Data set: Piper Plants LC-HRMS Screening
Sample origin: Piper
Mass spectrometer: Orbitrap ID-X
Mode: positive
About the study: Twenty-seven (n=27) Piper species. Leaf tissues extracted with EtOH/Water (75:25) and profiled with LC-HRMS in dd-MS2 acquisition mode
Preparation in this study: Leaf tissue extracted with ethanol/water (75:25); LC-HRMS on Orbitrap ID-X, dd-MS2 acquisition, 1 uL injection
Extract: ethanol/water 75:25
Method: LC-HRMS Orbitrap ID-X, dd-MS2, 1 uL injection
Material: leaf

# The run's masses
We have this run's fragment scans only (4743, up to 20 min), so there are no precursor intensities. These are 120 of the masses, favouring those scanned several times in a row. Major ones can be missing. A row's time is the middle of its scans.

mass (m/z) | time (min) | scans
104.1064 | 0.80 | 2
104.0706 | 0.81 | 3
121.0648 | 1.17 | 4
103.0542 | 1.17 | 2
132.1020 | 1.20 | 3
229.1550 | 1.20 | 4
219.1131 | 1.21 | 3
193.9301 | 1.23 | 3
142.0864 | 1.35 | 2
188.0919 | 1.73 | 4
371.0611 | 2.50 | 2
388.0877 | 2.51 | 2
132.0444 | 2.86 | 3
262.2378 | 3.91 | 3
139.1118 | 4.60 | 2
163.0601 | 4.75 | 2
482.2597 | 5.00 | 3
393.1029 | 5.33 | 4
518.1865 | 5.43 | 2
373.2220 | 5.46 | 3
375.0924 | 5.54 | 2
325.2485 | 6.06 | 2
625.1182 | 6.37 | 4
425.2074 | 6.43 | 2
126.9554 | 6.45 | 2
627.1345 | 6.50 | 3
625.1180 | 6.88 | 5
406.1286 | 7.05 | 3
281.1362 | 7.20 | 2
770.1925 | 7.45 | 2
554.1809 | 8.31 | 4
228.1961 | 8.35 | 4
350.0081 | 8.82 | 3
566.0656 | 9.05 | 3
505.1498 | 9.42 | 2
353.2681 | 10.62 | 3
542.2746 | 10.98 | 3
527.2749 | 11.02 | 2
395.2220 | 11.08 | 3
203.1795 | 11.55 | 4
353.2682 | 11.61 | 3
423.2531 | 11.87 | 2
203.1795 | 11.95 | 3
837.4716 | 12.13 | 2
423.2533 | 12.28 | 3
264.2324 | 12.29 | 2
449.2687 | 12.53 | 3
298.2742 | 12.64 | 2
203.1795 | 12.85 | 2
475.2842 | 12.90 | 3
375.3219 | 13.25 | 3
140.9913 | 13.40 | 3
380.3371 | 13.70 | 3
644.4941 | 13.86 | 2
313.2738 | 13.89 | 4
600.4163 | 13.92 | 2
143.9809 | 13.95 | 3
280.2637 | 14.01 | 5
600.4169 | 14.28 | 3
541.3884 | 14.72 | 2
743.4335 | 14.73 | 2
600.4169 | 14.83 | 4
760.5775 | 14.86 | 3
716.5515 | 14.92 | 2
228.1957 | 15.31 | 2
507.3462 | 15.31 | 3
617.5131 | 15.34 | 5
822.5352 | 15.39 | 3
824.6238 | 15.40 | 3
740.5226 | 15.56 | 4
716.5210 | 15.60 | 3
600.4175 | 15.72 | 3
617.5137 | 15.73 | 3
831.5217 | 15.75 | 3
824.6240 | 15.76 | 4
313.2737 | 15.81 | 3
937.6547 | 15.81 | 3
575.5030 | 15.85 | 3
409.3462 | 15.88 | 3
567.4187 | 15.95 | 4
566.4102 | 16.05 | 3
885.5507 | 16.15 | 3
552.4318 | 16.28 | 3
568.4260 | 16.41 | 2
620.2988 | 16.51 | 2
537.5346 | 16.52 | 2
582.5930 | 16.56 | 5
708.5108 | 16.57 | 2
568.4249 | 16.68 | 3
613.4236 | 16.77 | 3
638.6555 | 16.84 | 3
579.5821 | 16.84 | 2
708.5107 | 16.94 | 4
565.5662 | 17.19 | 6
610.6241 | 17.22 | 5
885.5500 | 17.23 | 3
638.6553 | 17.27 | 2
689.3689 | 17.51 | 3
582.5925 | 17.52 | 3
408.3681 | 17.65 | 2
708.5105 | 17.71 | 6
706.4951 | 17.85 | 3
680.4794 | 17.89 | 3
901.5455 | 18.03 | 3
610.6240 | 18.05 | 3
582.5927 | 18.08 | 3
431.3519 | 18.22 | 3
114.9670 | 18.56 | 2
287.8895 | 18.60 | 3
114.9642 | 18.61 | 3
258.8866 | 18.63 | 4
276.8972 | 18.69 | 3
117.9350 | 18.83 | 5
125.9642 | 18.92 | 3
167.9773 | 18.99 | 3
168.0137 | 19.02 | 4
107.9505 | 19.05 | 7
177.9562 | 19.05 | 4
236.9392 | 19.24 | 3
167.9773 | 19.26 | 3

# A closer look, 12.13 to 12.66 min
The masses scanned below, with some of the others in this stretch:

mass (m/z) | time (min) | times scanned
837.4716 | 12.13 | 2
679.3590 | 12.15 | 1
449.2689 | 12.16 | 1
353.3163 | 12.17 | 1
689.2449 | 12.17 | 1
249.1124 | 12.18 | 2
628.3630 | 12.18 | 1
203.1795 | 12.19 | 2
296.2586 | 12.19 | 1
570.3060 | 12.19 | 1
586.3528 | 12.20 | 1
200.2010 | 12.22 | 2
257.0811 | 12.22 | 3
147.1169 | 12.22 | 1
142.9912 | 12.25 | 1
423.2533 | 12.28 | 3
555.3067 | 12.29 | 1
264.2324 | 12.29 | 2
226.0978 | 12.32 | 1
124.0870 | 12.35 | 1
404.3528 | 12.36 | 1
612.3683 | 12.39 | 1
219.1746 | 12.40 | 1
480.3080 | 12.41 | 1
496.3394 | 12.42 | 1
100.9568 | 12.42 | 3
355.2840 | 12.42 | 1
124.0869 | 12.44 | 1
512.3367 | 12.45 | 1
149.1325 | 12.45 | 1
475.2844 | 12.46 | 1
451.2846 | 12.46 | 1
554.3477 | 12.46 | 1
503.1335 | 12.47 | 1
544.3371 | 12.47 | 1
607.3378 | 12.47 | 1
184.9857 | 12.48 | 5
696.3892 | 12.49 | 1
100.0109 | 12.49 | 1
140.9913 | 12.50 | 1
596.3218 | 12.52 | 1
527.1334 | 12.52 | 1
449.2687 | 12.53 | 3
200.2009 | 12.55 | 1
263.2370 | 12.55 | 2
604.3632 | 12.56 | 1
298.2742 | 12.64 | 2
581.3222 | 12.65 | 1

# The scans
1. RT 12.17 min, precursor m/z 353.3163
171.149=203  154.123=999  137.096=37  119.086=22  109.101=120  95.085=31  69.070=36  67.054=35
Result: Ion C21H41N2O2+, likely [M+H]+ of C21H40N2O2; structure open.
Assigned peaks: 109.101 C8H13+; 154.123 C9H16NO+; 171.149 C9H19N2O+

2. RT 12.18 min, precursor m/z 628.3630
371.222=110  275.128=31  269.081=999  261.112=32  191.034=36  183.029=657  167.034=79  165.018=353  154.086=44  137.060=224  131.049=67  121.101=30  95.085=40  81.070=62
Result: Ranked ion formulas (unconfirmed): C39H50NO6+, score 0.61. Assuming C39H50NO6+: fragments: 371.222 C23H31O4+, 269.081 C16H13O4+, 183.029 C8H7O5+, 167.034 C8H7O4+, 165.018 C8H5O4+, 154.086 C8H12NO2+, 137.060 C8H9O2+, 131.049 C9H7O+, 95.085 C7H11+, 81.070 C6H9+. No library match.

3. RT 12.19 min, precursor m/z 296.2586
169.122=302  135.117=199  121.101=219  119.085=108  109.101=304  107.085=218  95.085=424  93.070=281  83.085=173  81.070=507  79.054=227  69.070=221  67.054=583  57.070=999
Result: Ion formula C18H34NO2+; adduct and structure open.
Assigned peaks: 57.070 C4H9+; 67.054 C5H7+; 69.070 C5H9+; 79.054 C6H7+; 81.070 C6H9+; 83.085 C6H11+; 93.070 C7H9+; 95.085 C7H11+; 107.085 C8H11+; 109.101 C8H13+; 119.085 C9H11+; 121.101 C9H13+; 135.117 C10H15+; 169.122 C10H17O2+

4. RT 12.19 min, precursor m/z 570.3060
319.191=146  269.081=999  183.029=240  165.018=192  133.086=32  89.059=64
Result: Best ion formula, uncertain: C32H44NO8+.
Assigned peaks: 165.018 C8H5O4+; 183.029 C8H7O5+; 269.081 C16H13O4+; 319.191 C19H27O4+

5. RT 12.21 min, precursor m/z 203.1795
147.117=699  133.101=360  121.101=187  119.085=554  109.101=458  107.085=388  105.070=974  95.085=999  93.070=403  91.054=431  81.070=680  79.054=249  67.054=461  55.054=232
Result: Ion formula C15H23+; adduct and structure open.
Assigned peaks: 55.054 C4H7+; 67.054 C5H7+; 79.054 C6H7+; 81.070 C6H9+; 91.054 C7H7+; 93.070 C7H9+; 95.085 C7H11+; 105.070 C8H9+ (loss of C7H14); 107.085 C8H11+ (loss of C7H12); 109.101 C8H13+ (loss of C7H10); 119.085 C9H11+ (loss of C6H12); 121.101 C9H13+ (loss of C6H10); 133.101 C10H13+ (loss of C5H10); 147.117 C11H15+ (loss of C4H8)

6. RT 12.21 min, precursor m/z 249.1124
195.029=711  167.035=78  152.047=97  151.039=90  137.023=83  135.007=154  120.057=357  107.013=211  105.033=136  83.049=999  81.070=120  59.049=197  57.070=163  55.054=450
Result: Ion formula C14H17O4+; adduct and structure open.
Assigned peaks: 55.054 C4H7+; 57.070 C4H9+; 59.049 C3H7O+; 81.070 C6H9+; 83.049 C5H7O+; 105.033 C7H5O+; 120.057 C8H8O+•; 137.023 C7H5O3+; 151.039 C8H7O3+ (loss of C6H10O); 167.035 C8H7O4+ (loss of C6H10)

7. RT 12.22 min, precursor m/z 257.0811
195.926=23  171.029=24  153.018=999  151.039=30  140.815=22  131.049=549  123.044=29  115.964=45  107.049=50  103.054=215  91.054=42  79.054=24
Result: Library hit: Pinocembrin; C15H12O4; [M+H]+; O=C1CC(c2ccccc2)Oc2cc(O)cc(O)c21.
Assigned peaks: 79.054 C6H7+; 91.054 C7H7+ benzyl/tropylium; 103.054 C8H7+; 107.049 C7H7O+; 123.044 C7H7O2+; 131.049 C9H7O+; 151.039 C8H7O3+; 153.018 C7H5O4+

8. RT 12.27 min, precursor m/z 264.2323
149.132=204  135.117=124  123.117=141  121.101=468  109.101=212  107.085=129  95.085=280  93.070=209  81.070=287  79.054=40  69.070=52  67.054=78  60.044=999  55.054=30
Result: Ion formula C17H30NO+; adduct and structure open. Likely class: Prenol lipids.
Assigned peaks: 60.044 C2H6NO+; 67.054 C5H7+; 69.070 C5H9+; 81.070 C6H9+; 93.070 C7H9+; 95.085 C7H11+; 107.085 C8H11+; 109.101 C8H13+; 121.101 C9H13+; 123.117 C9H15+; 135.117 C10H15+; 149.132 C11H17+

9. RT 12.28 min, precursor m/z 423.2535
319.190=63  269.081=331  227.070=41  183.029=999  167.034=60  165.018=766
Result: Ion C27H35O4+, likely [M+H]+ of C27H34O4; structure open.
Structure candidates for C27H34O4 [M+H]+, most likely first: CCC(C)C(CC=C(C)C)CCc1c(O)cc(O)c2c1OC(c1ccccc1)CC2=O (in silico), p=11%; not listed, p=89%
Assigned peaks: 165.018 C8H5O4+; 167.034 C8H7O4+; 227.070 C14H11O3+; 269.081 C16H13O4+; 319.190 C19H27O4+

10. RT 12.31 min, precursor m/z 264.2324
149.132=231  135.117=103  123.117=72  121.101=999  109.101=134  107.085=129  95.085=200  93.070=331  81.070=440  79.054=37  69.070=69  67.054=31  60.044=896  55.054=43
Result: Ion formula C17H30NO+; adduct and structure open.
Assigned peaks: 55.054 C4H7+; 60.044 C2H6NO+; 69.070 C5H9+; 81.070 C6H9+; 93.070 C7H9+; 95.085 C7H11+; 107.085 C8H11+; 109.101 C8H13+; 121.101 C9H13+; 123.117 C9H15+; 135.117 C10H15+; 149.132 C11H17+

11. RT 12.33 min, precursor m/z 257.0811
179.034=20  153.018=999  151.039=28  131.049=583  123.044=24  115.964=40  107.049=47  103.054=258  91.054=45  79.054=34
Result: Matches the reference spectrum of Pinocembrin. Formula C15H12O4, ion [M+H]+, structure O=C1CC(c2ccccc2)Oc2cc(O)cc(O)c21.
Assigned peaks: 79.054 C6H7+; 91.054 C7H7+ benzyl/tropylium; 103.054 C8H7+; 107.049 C7H7O+; 123.044 C7H7O2+; 131.049 C9H7O+; 151.039 C8H7O3+; 153.018 C7H5O4+; 179.034 C9H7O4+ (loss of C6H6)

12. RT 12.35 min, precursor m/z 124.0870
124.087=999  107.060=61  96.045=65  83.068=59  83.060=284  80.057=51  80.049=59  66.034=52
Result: Ion formula C6H10N3+; adduct and structure open. Likely class: Diazines.
Assigned peaks: 66.034 C4H4N+ (loss of C2H6N2); 80.049 C5H6N+ (loss of CH4N2); 83.060 C4H7N2+ (loss of C2H3N); 107.060 C6H7N2+ (loss of NH3); 124.087 C6H10N3+ (precursor)

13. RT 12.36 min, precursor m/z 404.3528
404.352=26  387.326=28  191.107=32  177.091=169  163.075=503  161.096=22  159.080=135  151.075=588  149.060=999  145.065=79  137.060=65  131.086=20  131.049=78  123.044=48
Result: [M+H]+ of C26H45NO2; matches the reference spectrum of C(CCCCCCCCC)CCCCCCCCNC(C(=O)O)c1ccccc1. Chain isomers are possible.
Assigned peaks: 123.044 C7H7O2+; 131.049 C9H7O+; 131.086 C10H11+; 137.060 C8H9O2+; 145.065 C10H9O+; 149.060 C9H9O2+; 151.075 C9H11O2+; 159.080 C11H11O+; 161.096 C11H13O+; 163.075 C10H11O2+; 177.091 C11H13O2+; 191.107 C12H15O2+; 387.326 C26H43O2+ (loss of NH3); 404.352 C26H46NO2+ (precursor)

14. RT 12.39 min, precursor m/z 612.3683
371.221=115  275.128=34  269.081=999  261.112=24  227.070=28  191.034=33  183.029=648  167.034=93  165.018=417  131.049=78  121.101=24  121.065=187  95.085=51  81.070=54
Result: Ranked ion formulas (unconfirmed): C39H50NO5+, score 0.60; C32H55NO8P+, score 0.10. Assuming C39H50NO5+: assigned ions: 371.221 C23H31O4+, 269.081 C16H13O4+, 183.029 C8H7O5+, 167.034 C8H7O4+, 165.018 C8H5O4+, 131.049 C9H7O+, 121.065 C8H9O+, 95.085 C7H11+, 81.070 C6H9+. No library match.

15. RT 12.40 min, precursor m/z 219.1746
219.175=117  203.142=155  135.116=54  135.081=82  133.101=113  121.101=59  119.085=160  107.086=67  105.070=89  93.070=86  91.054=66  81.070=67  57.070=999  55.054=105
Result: Ion formula C15H23O+; adduct and structure open.
Assigned peaks: 55.054 C4H7+; 57.070 C4H9+; 81.070 C6H9+; 91.054 C7H7+; 93.070 C7H9+; 105.070 C8H9+; 107.086 C8H11+; 119.085 C9H11+; 121.101 C9H13+ (loss of C6H10O); 133.101 C10H13+ (loss of C5H10O); 135.081 C9H11O+ (loss of C6H12); 135.116 C10H15+ (loss of C5H8O); 203.142 C14H19O+ (loss of CH4); 219.175 C15H23O+ (precursor)

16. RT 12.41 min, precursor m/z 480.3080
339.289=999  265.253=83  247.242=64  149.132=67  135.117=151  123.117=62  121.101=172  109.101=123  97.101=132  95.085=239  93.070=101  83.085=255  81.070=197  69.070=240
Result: LPE 18:1, C23H46NO7P, [M+H]+; lysophosphatidylethanolamine by its class-specific fragments.
Assigned peaks: 69.070 C5H9+; 81.070 C6H9+; 83.085 C6H11+; 93.070 C7H9+; 95.085 C7H11+; 97.101 C7H13+; 109.101 C8H13+; 121.101 C9H13+; 123.117 C9H15+; 135.117 C10H15+; 149.132 C11H17+; 247.242 C18H31+; 265.253 C18H33O+; 339.289 C21H39O3+

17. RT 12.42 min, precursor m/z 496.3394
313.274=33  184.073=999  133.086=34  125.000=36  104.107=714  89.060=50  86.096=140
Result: Level 3: LPC 16:0 | C24H50NO7P | [M+H]+. The spectrum gives chain length, not branching or attachment site.
Assigned peaks: 86.096 C5H12N+; 104.107 C5H14NO+; 184.073 C5H15NO4P+

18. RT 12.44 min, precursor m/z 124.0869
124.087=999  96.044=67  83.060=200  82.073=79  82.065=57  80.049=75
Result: Ion formula C6H10N3+; adduct and structure open.
Assigned peaks: 80.049 C5H6N+ (loss of CH4N2); 82.065 C5H8N+ (loss of CH2N2); 83.060 C4H7N2+ (loss of C2H3N); 124.087 C6H10N3+ (precursor)

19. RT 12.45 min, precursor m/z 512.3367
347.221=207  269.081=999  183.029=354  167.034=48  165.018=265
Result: Best ion formula, uncertain: C31H46NO5+.
Assigned peaks: 165.018 C8H5O4+; 167.034 C8H7O4+; 183.029 C8H7O5+; 269.081 C16H13O4+; 347.221 C21H31O4+

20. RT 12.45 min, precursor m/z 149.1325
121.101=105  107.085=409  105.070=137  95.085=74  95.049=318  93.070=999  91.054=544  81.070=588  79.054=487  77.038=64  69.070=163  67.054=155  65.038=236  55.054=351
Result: Ion formula C11H17+; adduct and structure open.
Assigned peaks: 55.054 C4H7+ (loss of C7H10); 65.038 C5H5+ (loss of C6H12); 67.054 C5H7+ (loss of C6H10); 69.070 C5H9+ (loss of C6H8); 77.038 C6H5+ (loss of C5H12); 79.054 C6H7+ (loss of C5H10); 81.070 C6H9+ (loss of C5H8); 91.054 C7H7+ (loss of C4H10); 93.070 C7H9+ (loss of C4H8); 95.085 C7H11+ (loss of C4H6); 105.070 C8H9+ (loss of C3H8); 107.085 C8H11+ (loss of C3H6); 121.101 C9H13+ (loss of C2H4)

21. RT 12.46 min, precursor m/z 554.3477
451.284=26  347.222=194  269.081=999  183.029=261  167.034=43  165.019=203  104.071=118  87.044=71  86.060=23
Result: Ranked ion formulas (unconfirmed): C33H48NO6+, score 0.86. Assuming C33H48NO6+: peaks explained: 347.222 C21H31O4+, 269.081 C16H13O4+, 183.029 C8H7O5+, 167.034 C8H7O4+, 165.019 C8H5O4+, 104.071 C4H10NO2+, 87.044 C4H7O2+. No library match.

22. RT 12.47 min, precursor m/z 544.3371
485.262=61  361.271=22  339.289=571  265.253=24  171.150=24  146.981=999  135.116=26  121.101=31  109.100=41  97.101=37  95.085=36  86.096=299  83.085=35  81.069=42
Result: Ion C26H52NNaO7P+, likely [M+Na]+ of C26H52NO7P; structure open. Likely class: Glycerophospholipids.
Assigned peaks: 81.069 C6H9+; 86.096 C5H12N+; 109.100 C8H13+; 146.981 C2H5NaO4P+; 339.289 C21H39O3+; 485.262 C23H43NaO7P+ (loss of C3H9N)

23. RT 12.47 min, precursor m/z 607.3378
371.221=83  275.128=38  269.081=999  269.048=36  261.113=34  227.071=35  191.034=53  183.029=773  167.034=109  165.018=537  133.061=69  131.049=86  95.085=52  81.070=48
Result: Small ions: 95.085 C7H11+. Ranked ion formulas (unconfirmed): C35H47N2O7+, score 0.26. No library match.

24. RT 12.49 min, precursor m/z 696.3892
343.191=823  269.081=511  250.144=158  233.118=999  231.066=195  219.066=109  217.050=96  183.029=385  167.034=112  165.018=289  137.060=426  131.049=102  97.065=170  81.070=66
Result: Small ions: 137.060 C8H9O2+, 97.065 C6H9O+, 81.070 C6H9+. Formula: undetermined. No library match.

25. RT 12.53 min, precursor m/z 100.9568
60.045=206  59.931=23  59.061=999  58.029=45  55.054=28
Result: Formula: undetermined. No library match.

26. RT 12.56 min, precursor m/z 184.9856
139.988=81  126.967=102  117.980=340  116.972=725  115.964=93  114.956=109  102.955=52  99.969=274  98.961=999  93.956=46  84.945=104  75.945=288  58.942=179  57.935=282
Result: Likely inorganic or metal-containing ion.

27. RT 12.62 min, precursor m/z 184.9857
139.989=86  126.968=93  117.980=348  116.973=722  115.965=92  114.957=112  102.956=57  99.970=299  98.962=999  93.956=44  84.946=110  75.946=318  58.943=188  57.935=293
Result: Likely inorganic or metal-containing ion.

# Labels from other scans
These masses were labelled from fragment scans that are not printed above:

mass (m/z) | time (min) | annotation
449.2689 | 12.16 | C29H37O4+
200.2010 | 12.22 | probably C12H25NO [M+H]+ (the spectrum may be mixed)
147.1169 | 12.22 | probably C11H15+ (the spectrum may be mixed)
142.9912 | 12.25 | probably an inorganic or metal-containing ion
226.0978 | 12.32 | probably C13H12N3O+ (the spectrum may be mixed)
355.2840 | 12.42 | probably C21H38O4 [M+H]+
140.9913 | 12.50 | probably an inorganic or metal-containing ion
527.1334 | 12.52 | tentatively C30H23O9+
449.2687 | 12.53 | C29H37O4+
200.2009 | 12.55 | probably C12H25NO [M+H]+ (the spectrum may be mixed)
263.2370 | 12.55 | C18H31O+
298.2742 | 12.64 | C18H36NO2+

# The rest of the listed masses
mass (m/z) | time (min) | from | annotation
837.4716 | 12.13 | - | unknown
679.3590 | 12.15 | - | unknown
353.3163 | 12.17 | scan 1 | probably C21H40N2O2 [M+H]+
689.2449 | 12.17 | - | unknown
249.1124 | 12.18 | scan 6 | C14H17O4+
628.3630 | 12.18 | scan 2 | unknown
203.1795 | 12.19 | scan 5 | C15H23+
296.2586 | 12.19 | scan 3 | C18H34NO2+
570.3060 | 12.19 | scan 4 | tentatively C32H44NO8+
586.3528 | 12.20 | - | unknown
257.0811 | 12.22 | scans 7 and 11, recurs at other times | putatively Pinocembrin, C15H12O4 [M+H]+ (perhaps background, or a peak's tail)
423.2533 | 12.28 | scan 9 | probably C27H34O4 [M+H]+
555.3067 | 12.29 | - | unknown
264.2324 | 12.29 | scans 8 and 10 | C17H30NO+
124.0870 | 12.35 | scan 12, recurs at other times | C6H10N3+ (perhaps background, or a peak's tail)
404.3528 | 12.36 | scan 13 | putatively CCCCCCCCCCCCCCCCCCNC(C(=O)O)c1ccccc1 or an isomer, C26H45NO2 [M+H]+
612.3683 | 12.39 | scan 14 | unknown
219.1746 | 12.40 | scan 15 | C15H23O+
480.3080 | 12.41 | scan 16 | LPE 18:1, C23H46NO7P [M+H]+
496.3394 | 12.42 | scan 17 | LPC 16:0, C24H50NO7P [M+H]+
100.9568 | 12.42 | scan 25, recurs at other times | unknown (perhaps background, or a peak's tail)
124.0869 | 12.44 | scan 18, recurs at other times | C6H10N3+ (perhaps background, or a peak's tail)
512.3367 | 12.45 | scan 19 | tentatively C31H46NO5+
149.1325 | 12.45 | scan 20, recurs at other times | C11H17+ (perhaps background, or a peak's tail)
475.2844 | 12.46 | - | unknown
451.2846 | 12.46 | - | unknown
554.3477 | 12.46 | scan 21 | unknown
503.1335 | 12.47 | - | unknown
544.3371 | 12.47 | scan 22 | probably C26H52NO7P [M+Na]+
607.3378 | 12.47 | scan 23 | unknown
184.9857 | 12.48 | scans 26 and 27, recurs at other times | probably an inorganic or metal-containing ion (perhaps background, or a peak's tail)
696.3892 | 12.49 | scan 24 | unknown
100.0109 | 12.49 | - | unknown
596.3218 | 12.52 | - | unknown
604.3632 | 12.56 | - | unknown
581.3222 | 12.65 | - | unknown